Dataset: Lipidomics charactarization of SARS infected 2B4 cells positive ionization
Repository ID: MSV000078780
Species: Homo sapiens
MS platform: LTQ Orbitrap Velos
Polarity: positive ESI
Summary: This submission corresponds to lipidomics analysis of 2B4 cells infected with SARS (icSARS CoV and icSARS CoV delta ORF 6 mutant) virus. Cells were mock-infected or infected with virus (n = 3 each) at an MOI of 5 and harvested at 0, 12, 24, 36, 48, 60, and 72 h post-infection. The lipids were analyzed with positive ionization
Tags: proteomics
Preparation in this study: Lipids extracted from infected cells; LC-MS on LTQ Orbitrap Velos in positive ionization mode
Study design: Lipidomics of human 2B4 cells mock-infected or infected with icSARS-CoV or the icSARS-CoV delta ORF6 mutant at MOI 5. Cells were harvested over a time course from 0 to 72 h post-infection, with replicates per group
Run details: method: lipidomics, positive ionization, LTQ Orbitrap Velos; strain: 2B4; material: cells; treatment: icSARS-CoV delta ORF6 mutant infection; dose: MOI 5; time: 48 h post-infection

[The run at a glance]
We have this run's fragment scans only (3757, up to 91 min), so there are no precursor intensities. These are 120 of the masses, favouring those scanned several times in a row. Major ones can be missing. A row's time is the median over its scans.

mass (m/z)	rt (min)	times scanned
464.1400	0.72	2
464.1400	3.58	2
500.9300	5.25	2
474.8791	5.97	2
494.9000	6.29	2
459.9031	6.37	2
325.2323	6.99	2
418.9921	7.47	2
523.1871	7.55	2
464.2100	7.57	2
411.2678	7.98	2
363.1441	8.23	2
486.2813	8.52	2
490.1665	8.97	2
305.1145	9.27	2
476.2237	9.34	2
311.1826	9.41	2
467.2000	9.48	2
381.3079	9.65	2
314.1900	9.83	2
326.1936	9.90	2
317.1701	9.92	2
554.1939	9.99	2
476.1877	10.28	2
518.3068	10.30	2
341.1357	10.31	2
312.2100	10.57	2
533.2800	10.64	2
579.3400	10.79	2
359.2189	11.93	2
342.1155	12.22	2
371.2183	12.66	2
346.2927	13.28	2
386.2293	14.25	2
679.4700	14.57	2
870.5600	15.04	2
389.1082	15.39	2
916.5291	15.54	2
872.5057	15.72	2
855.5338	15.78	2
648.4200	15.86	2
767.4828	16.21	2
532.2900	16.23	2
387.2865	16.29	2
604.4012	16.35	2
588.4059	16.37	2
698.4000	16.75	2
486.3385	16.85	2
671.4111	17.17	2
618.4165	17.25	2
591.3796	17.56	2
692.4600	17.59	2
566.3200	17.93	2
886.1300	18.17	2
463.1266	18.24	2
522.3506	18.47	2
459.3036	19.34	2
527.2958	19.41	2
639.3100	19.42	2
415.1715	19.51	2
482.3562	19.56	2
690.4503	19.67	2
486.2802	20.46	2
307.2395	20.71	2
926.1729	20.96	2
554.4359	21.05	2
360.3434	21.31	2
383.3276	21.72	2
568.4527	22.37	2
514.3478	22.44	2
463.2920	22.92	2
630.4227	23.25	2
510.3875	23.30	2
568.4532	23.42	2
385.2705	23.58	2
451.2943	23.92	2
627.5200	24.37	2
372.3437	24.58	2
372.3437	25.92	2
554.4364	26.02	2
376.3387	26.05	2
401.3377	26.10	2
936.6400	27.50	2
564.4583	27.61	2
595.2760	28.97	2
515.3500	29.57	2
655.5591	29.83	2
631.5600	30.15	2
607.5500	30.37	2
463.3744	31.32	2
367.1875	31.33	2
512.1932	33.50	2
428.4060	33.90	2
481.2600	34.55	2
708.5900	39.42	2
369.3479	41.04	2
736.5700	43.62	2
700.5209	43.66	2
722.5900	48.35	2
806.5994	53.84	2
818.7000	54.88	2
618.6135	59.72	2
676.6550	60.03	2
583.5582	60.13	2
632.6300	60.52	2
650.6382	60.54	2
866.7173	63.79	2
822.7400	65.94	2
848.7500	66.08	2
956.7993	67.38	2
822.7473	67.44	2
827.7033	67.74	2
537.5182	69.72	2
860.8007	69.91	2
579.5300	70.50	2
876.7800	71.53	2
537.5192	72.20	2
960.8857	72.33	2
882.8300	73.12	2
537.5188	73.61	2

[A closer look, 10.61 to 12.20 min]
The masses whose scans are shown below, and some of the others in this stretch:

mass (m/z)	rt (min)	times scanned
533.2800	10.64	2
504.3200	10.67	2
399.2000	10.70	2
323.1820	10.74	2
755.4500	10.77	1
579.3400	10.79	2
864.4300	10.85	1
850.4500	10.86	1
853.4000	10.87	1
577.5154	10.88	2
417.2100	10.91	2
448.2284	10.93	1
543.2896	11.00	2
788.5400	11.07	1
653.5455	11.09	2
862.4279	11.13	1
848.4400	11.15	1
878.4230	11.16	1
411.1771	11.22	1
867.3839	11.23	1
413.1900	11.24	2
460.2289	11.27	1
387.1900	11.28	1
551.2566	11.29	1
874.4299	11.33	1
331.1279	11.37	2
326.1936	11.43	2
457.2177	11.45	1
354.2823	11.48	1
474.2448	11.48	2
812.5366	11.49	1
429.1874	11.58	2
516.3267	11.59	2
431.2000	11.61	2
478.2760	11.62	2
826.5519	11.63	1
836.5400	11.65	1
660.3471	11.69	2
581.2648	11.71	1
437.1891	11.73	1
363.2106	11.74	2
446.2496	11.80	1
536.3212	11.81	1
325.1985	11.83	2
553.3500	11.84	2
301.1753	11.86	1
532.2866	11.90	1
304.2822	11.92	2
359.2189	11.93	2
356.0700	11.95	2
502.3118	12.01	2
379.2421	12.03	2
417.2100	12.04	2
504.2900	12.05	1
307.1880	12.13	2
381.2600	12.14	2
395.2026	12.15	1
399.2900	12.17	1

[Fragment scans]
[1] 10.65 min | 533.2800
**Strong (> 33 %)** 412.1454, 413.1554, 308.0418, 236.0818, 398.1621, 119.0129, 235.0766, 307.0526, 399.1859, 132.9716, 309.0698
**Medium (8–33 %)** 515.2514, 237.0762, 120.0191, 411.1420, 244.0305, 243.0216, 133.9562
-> No formula scored well. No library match.

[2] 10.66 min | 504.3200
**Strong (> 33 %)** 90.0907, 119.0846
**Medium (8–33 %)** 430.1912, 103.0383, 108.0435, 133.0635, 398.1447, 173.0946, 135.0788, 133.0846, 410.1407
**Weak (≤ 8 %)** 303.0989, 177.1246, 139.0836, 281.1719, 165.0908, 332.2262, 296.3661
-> Low-mass fragments fit 119.0846 C9H11+, 108.0435 C6H6NO+, 103.0383 C4H7O3+, 90.0907 C4H12NO+. No formula scored well. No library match.

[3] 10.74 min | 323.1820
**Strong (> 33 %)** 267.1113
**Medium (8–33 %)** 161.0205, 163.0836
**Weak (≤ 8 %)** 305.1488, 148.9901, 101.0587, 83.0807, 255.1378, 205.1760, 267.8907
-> Tentative composition C18H27O5+. A better scan would help confirm this. Some main peaks are unassigned, so the spectrum may be mixed.

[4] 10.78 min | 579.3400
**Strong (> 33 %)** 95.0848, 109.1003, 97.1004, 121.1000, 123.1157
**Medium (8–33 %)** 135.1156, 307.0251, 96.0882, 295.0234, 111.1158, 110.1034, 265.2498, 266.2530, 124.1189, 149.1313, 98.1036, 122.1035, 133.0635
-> Low-mass fragments fit 149.1313 C11H17+, 135.1156 C10H15+, 123.1157 C9H15+, 121.1000 C9H13+, 111.1158 C8H15+, 109.1003 C8H13+, 97.1004 C7H13+, 95.0848 C7H11+. No formula scored well. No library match.

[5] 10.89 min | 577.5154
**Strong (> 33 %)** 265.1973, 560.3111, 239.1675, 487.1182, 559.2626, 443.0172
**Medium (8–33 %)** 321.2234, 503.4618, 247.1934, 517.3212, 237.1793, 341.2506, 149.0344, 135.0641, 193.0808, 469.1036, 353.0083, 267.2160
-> Ion formula C37H69O4+; adduct and structure open. A better scan would help confirm this.

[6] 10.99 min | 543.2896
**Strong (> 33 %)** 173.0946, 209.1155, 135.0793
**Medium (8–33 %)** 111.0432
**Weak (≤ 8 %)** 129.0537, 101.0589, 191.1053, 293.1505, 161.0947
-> Tentative composition C31H43O8+. (p = 0.70).
Assigned peaks:
  209.1155 = C12H17O3+
  173.0946 = C12H13O+
  135.0793 = C9H11O+
  129.0537 = C6H9O3+
  111.0432 = C6H7O2+

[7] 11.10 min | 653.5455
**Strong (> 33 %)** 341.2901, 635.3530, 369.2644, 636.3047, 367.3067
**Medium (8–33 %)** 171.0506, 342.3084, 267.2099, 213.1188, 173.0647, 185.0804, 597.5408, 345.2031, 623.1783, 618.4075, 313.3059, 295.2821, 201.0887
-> Ion formula C43H73O4+; adduct and structure open. A better scan would help confirm this. Some main peaks are unassigned, so the spectrum may be mixed.

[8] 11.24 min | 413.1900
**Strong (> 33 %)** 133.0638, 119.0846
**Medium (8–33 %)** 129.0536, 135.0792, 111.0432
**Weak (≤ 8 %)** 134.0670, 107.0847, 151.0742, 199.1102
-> Tentative composition C22H30NaO6+. A better scan would help confirm this. (p = 0.80).
Assigned peaks:
  135.0792 = C9H11O+
  133.0638 = C9H9O+
  129.0536 = C6H9O3+
  119.0846 = C9H11+
  111.0432 = C6H7O2+
  107.0847 = C8H11+

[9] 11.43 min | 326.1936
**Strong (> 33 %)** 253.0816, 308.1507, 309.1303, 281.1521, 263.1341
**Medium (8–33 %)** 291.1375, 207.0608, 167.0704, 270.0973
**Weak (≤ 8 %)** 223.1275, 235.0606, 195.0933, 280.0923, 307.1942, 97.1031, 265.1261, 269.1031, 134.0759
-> Ion formula C17H28NO5+; adduct and structure open. A better scan would help confirm this. Some main peaks are unassigned, so the spectrum may be mixed.

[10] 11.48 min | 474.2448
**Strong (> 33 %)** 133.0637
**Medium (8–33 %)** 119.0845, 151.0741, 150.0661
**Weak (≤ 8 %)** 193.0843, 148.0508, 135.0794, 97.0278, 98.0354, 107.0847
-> Tentative composition C26H36NO7+. A better scan would help confirm this. (p = 0.74).
Assigned peaks:
  193.0843 = C11H13O3+
  151.0741 = C9H11O2+
  133.0637 = C9H9O+
  119.0845 = C9H11+

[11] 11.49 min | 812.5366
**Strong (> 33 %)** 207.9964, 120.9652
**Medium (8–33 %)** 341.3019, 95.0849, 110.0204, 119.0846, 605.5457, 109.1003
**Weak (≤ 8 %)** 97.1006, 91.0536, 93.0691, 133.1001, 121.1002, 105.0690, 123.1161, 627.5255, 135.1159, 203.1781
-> Ion formula C44H79NO10P+; adduct and structure open. (p = 1.00). Class: Glycerophospholipids.
Assigned peaks:
  605.5457 = C39H73O4+
  341.3019 = C21H41O3+
  203.1781 = C15H23+
  135.1159 = C10H15+
  133.1001 = C10H13+
  123.1161 = C9H15+
  121.1002 = C9H13+
  119.0846 = C9H11+
  109.1003 = C8H13+
  105.0690 = C8H9+
  97.1006 = C7H13+
  95.0849 = C7H11+
  93.0691 = C7H9+
  91.0536 = C7H7+

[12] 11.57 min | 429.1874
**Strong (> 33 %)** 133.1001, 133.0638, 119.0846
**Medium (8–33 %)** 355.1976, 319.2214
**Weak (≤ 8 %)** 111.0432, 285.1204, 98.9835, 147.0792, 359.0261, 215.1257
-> Tentative composition C24H29O7+. (p = 0.64).
Assigned peaks:
  133.1001 = C10H13+
  133.0638 = C9H9O+
  119.0846 = C9H11+
  111.0432 = C6H7O2+

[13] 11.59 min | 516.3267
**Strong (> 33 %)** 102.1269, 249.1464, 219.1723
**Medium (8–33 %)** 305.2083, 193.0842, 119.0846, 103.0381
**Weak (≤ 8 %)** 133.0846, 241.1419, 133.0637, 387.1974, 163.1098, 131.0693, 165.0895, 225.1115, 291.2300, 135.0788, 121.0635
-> Candidate ion formulas, none certain: C30H46NO6+ 0.77. Under C30H46NO6+: fragment formulas: 305.2083 C19H29O3+, 249.1464 C15H21O3+, 241.1419 C13H21O4+, 219.1723 C15H23O+, 193.0842 C11H13O3+, 163.1098 C11H15O+, 133.0637 C9H9O+, 119.0846 C9H11+, 103.0381 C4H7O3+, 102.1269 C6H16N+. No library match.

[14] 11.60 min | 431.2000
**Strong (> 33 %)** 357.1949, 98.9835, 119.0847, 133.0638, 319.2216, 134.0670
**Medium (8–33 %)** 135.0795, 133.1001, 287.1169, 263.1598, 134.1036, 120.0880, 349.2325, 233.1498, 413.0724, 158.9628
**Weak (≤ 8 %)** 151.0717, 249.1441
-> Tentative composition C22H32NaO7+. A better scan would help confirm this. (p = 0.77).
Assigned peaks:
  263.1598 = C14H24NaO3+ (loss of C8H8O4)
  249.1441 = C13H22NaO3+ (loss of C9H10O4)
  233.1498 = C13H22NaO2+ (loss of C9H10O5)
  151.0717 = C7H12NaO2+
  135.0795 = C9H11O+
  133.1001 = C10H13+
  133.0638 = C9H9O+
  119.0847 = C9H11+

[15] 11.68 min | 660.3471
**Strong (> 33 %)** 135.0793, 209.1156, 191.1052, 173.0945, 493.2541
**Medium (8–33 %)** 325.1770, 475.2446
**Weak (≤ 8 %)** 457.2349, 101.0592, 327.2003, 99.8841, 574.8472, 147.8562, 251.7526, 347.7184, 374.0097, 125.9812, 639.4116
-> Likely CC(C)(c1ccc(OCC(O)CO)cc1)c1ccc(OCC(O)COc2ccc(C(C)(C)c3ccc(OCC4CO4)cc3)cc2)cc1 (C39H46O8, [M+NH4]+). (p = 0.77). Class: Benzene and substituted derivatives.
Chance of each structure for C39H46O8 [M+NH4]+:
  CC(C)(c1ccc(OCC(O)CO)cc1)c1ccc(OCC(O)COc2ccc(C(C)(C)c3ccc(OCC4CO4)cc3)cc2)cc1 (0.77)
  other (0.23)
Assigned peaks:
  493.2541 = C30H37O6+ (loss of C9H13NO2)
  475.2446 = C30H35O5+ (loss of C9H15NO3)
  457.2349 = C30H33O4+
  325.1770 = C21H25O3+
  209.1156 = C12H17O3+ (*C(C)(C)c1ccc(OCC(O)CO)cc1)
  191.1052 = C12H15O2+ (*C(C)(C)c1ccc(OCC2CO2)cc1)
  173.0945 = C12H13O+
  135.0793 = C9H11O+

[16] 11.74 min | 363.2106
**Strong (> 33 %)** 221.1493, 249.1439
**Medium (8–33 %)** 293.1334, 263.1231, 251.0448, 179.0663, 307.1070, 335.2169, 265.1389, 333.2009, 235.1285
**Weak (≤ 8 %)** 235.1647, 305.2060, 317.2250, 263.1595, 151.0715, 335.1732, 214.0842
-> Precursor loses CO to 335.2169, CH2O to 333.2009. No formula scored well. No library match.

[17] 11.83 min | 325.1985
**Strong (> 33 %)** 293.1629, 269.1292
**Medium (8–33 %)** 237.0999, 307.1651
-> Tentative composition C18H29O5+. A better scan would help confirm this. Some main peaks are unassigned, so the spectrum may be mixed.

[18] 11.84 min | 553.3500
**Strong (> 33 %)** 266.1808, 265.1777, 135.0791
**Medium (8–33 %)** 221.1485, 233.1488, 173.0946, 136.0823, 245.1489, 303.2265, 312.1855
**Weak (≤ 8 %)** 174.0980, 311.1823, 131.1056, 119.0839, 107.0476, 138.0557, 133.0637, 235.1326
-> Low-mass fragments fit 131.1056 C7H15O2+, 119.0839 C9H11+. No formula scored well. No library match.

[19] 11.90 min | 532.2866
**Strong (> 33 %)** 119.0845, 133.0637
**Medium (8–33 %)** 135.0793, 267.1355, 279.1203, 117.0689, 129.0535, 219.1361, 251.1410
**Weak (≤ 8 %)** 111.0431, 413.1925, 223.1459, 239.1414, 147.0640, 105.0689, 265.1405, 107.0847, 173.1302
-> Candidate ion formulas, none certain: C29H42NO8+ 0.82. Under C29H42NO8+: assigned product ions: 413.1925 C24H29O6+, 279.1203 C15H19O5+, 267.1355 C18H19O2+, 251.1410 C18H19O+, 239.1414 C17H19O+, 223.1459 C17H19+, 219.1361 C14H19O2+, 147.0640 C6H11O4+, 135.0793 C9H11O+, 133.0637 C9H9O+, 129.0535 C6H9O3+, 119.0845 C9H11+, 117.0689 C9H9+, 111.0431 C6H7O2+. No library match.

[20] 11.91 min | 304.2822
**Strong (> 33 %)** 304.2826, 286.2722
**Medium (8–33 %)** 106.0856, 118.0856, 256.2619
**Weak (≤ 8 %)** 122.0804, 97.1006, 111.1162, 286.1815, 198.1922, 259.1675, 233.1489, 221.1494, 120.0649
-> Tentatively N,N-bis(2-hydroxyethyl)tridecan-1-amine oxide, CCCCCCCCCCCCC[N+]([O-])(CCO)CCO or a related isomer (C17H37NO3, [M+H]+). (p = 0.68).
Assigned peaks:
  304.2826 = precursor
  286.2722 = C17H36NO2+ (loss of H2O)
  256.2619 = C16H34NO+ (loss of CH4O2)
  122.0804 = C4H12NO3+ (loss of C13H26)
  118.0856 = C5H12NO2+ (loss of C12H26O)
  111.1162 = C8H15+
  106.0856 = C4H12NO2+ (loss of C13H26O)
  97.1006 = C7H13+

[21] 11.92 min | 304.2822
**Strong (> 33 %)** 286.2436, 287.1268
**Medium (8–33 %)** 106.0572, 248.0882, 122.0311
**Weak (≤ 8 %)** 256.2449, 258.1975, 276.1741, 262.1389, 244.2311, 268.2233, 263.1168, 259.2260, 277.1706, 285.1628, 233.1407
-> Ion formula C17H38NO3+; adduct and structure open. A better scan would help confirm this. Some main peaks are unassigned, so the spectrum may be mixed.

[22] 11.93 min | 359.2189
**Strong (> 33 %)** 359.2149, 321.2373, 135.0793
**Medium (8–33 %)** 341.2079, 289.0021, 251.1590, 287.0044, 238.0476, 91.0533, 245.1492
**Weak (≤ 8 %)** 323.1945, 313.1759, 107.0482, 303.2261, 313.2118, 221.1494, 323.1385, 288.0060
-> Precursor loses H2O to 341.2079. Low-mass fragments fit 135.0793 C9H11O+, 107.0482 C7H7O+, 91.0533 C7H7+. No formula scored well. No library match.

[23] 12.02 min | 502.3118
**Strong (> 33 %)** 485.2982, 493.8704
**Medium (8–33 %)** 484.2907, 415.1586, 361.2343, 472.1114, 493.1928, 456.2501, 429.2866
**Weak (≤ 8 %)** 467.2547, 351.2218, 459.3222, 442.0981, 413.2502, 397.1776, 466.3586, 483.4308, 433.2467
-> Tentative composition C29H44NO6+. A better scan would help confirm this. Some main peaks are unassigned, so the spectrum may be mixed.

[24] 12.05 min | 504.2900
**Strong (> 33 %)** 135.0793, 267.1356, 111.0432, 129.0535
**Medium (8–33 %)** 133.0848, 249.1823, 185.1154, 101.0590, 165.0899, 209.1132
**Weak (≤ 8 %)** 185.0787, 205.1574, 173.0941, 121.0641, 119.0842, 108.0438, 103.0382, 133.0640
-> Low-mass fragments fit 135.0793 C9H11O+, 133.0848 C6H13O3+, 129.0535 C6H9O3+, 121.0641 C8H9O+, 119.0842 C9H11+, 111.0432 C6H7O2+, 108.0438 C6H6NO+, 103.0382 C4H7O3+, 101.0590 C5H9O2+. Candidate ion formulas, none certain: C28H42NO7+ 0.34. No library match.

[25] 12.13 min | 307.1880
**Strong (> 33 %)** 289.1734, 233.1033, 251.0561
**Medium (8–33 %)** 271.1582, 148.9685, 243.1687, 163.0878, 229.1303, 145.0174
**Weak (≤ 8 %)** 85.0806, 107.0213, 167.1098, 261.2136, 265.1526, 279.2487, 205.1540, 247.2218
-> Ion formula C18H27O4+; adduct and structure open. A better scan would help confirm this. Some main peaks are unassigned, so the spectrum may be mixed.

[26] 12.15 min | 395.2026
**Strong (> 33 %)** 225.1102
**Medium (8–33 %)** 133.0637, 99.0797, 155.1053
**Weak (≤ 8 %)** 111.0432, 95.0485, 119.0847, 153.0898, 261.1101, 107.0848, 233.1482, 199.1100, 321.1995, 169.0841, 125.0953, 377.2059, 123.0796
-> Candidate ion formulas, none certain: C21H31O7+ 0.81. If right, neutral C21H30O7, [M+H]+. Under C21H31O7+: assigned product ions: 261.1101 C15H17O4+, 225.1102 C12H17O4+, 155.1053 C9H15O2+, 153.0898 C9H13O2+, 133.0637 C9H9O+, 119.0847 C9H11+, 111.0432 C6H7O2+, 99.0797 C6H11O+, 95.0485 C6H7O+. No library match.

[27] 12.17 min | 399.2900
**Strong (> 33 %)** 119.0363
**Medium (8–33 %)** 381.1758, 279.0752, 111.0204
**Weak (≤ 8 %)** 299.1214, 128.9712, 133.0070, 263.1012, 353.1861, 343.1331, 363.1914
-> Tentative composition C22H40NO5+. What was isolated is the M+1 isotope of that ion. (p = 0.61)

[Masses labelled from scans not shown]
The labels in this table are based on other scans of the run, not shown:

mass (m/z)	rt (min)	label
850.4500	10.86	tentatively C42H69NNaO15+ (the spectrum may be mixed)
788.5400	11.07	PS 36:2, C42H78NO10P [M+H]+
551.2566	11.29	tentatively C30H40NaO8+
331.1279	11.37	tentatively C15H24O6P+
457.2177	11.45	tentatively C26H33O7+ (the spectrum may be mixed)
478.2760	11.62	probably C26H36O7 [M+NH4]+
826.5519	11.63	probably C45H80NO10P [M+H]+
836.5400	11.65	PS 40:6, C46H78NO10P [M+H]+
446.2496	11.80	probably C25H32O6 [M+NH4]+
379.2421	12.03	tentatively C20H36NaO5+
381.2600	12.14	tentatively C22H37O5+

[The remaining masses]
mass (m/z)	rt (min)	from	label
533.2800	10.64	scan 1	unassigned
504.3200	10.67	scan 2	unassigned
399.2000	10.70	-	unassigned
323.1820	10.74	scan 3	tentatively C18H27O5+ (the spectrum may be mixed)
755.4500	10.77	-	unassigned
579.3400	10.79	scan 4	unassigned
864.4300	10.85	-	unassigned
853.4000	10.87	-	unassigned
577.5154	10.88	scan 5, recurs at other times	probably C37H69O4+ (perhaps background, or a peak's tail)
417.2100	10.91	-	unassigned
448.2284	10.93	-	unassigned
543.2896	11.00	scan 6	tentatively C31H43O8+
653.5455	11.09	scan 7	probably C43H73O4+ (the spectrum may be mixed)
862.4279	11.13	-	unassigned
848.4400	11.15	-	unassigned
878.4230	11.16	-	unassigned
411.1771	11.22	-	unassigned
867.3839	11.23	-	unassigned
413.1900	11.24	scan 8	tentatively C22H30NaO6+
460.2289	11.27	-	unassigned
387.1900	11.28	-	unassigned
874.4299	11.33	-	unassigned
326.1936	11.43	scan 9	probably C17H28NO5+ (the spectrum may be mixed)
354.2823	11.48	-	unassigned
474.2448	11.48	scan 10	tentatively C26H36NO7+
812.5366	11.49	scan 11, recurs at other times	C44H79NO10P+ (perhaps background, or a peak's tail)
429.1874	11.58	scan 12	tentatively C24H29O7+
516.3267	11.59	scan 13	unassigned
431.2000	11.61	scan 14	tentatively C22H32NaO7+
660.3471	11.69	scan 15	likely CC(C)(c1ccc(OCC(O)CO)cc1)c1ccc(OCC(O)COc2ccc(C(C)(C)c3ccc(OCC4CO4)cc3)cc2)cc1, C39H46O8 [M+NH4]+, usually a lab contaminant
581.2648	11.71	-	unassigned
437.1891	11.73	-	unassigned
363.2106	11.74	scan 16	unassigned
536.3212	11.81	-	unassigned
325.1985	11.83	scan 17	tentatively C18H29O5+ (the spectrum may be mixed)
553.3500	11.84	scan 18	unassigned
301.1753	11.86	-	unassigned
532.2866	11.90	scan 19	unassigned
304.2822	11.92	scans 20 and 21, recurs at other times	tentatively N,N-bis(2-hydroxyethyl)tridecan-1-amine oxide or an isomer, C17H37NO3 [M+H]+, usually a lab contaminant (perhaps background, or a peak's tail)
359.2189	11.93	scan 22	unassigned
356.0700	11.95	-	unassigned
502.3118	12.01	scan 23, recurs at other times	tentatively C29H44NO6+ (the spectrum may be mixed) (perhaps background, or a peak's tail)
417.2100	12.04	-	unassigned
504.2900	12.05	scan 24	unassigned
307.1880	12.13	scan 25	probably C18H27O4+ (the spectrum may be mixed)
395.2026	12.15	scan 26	unassigned
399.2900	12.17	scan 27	perhaps an isotope peak of C22H40NO5+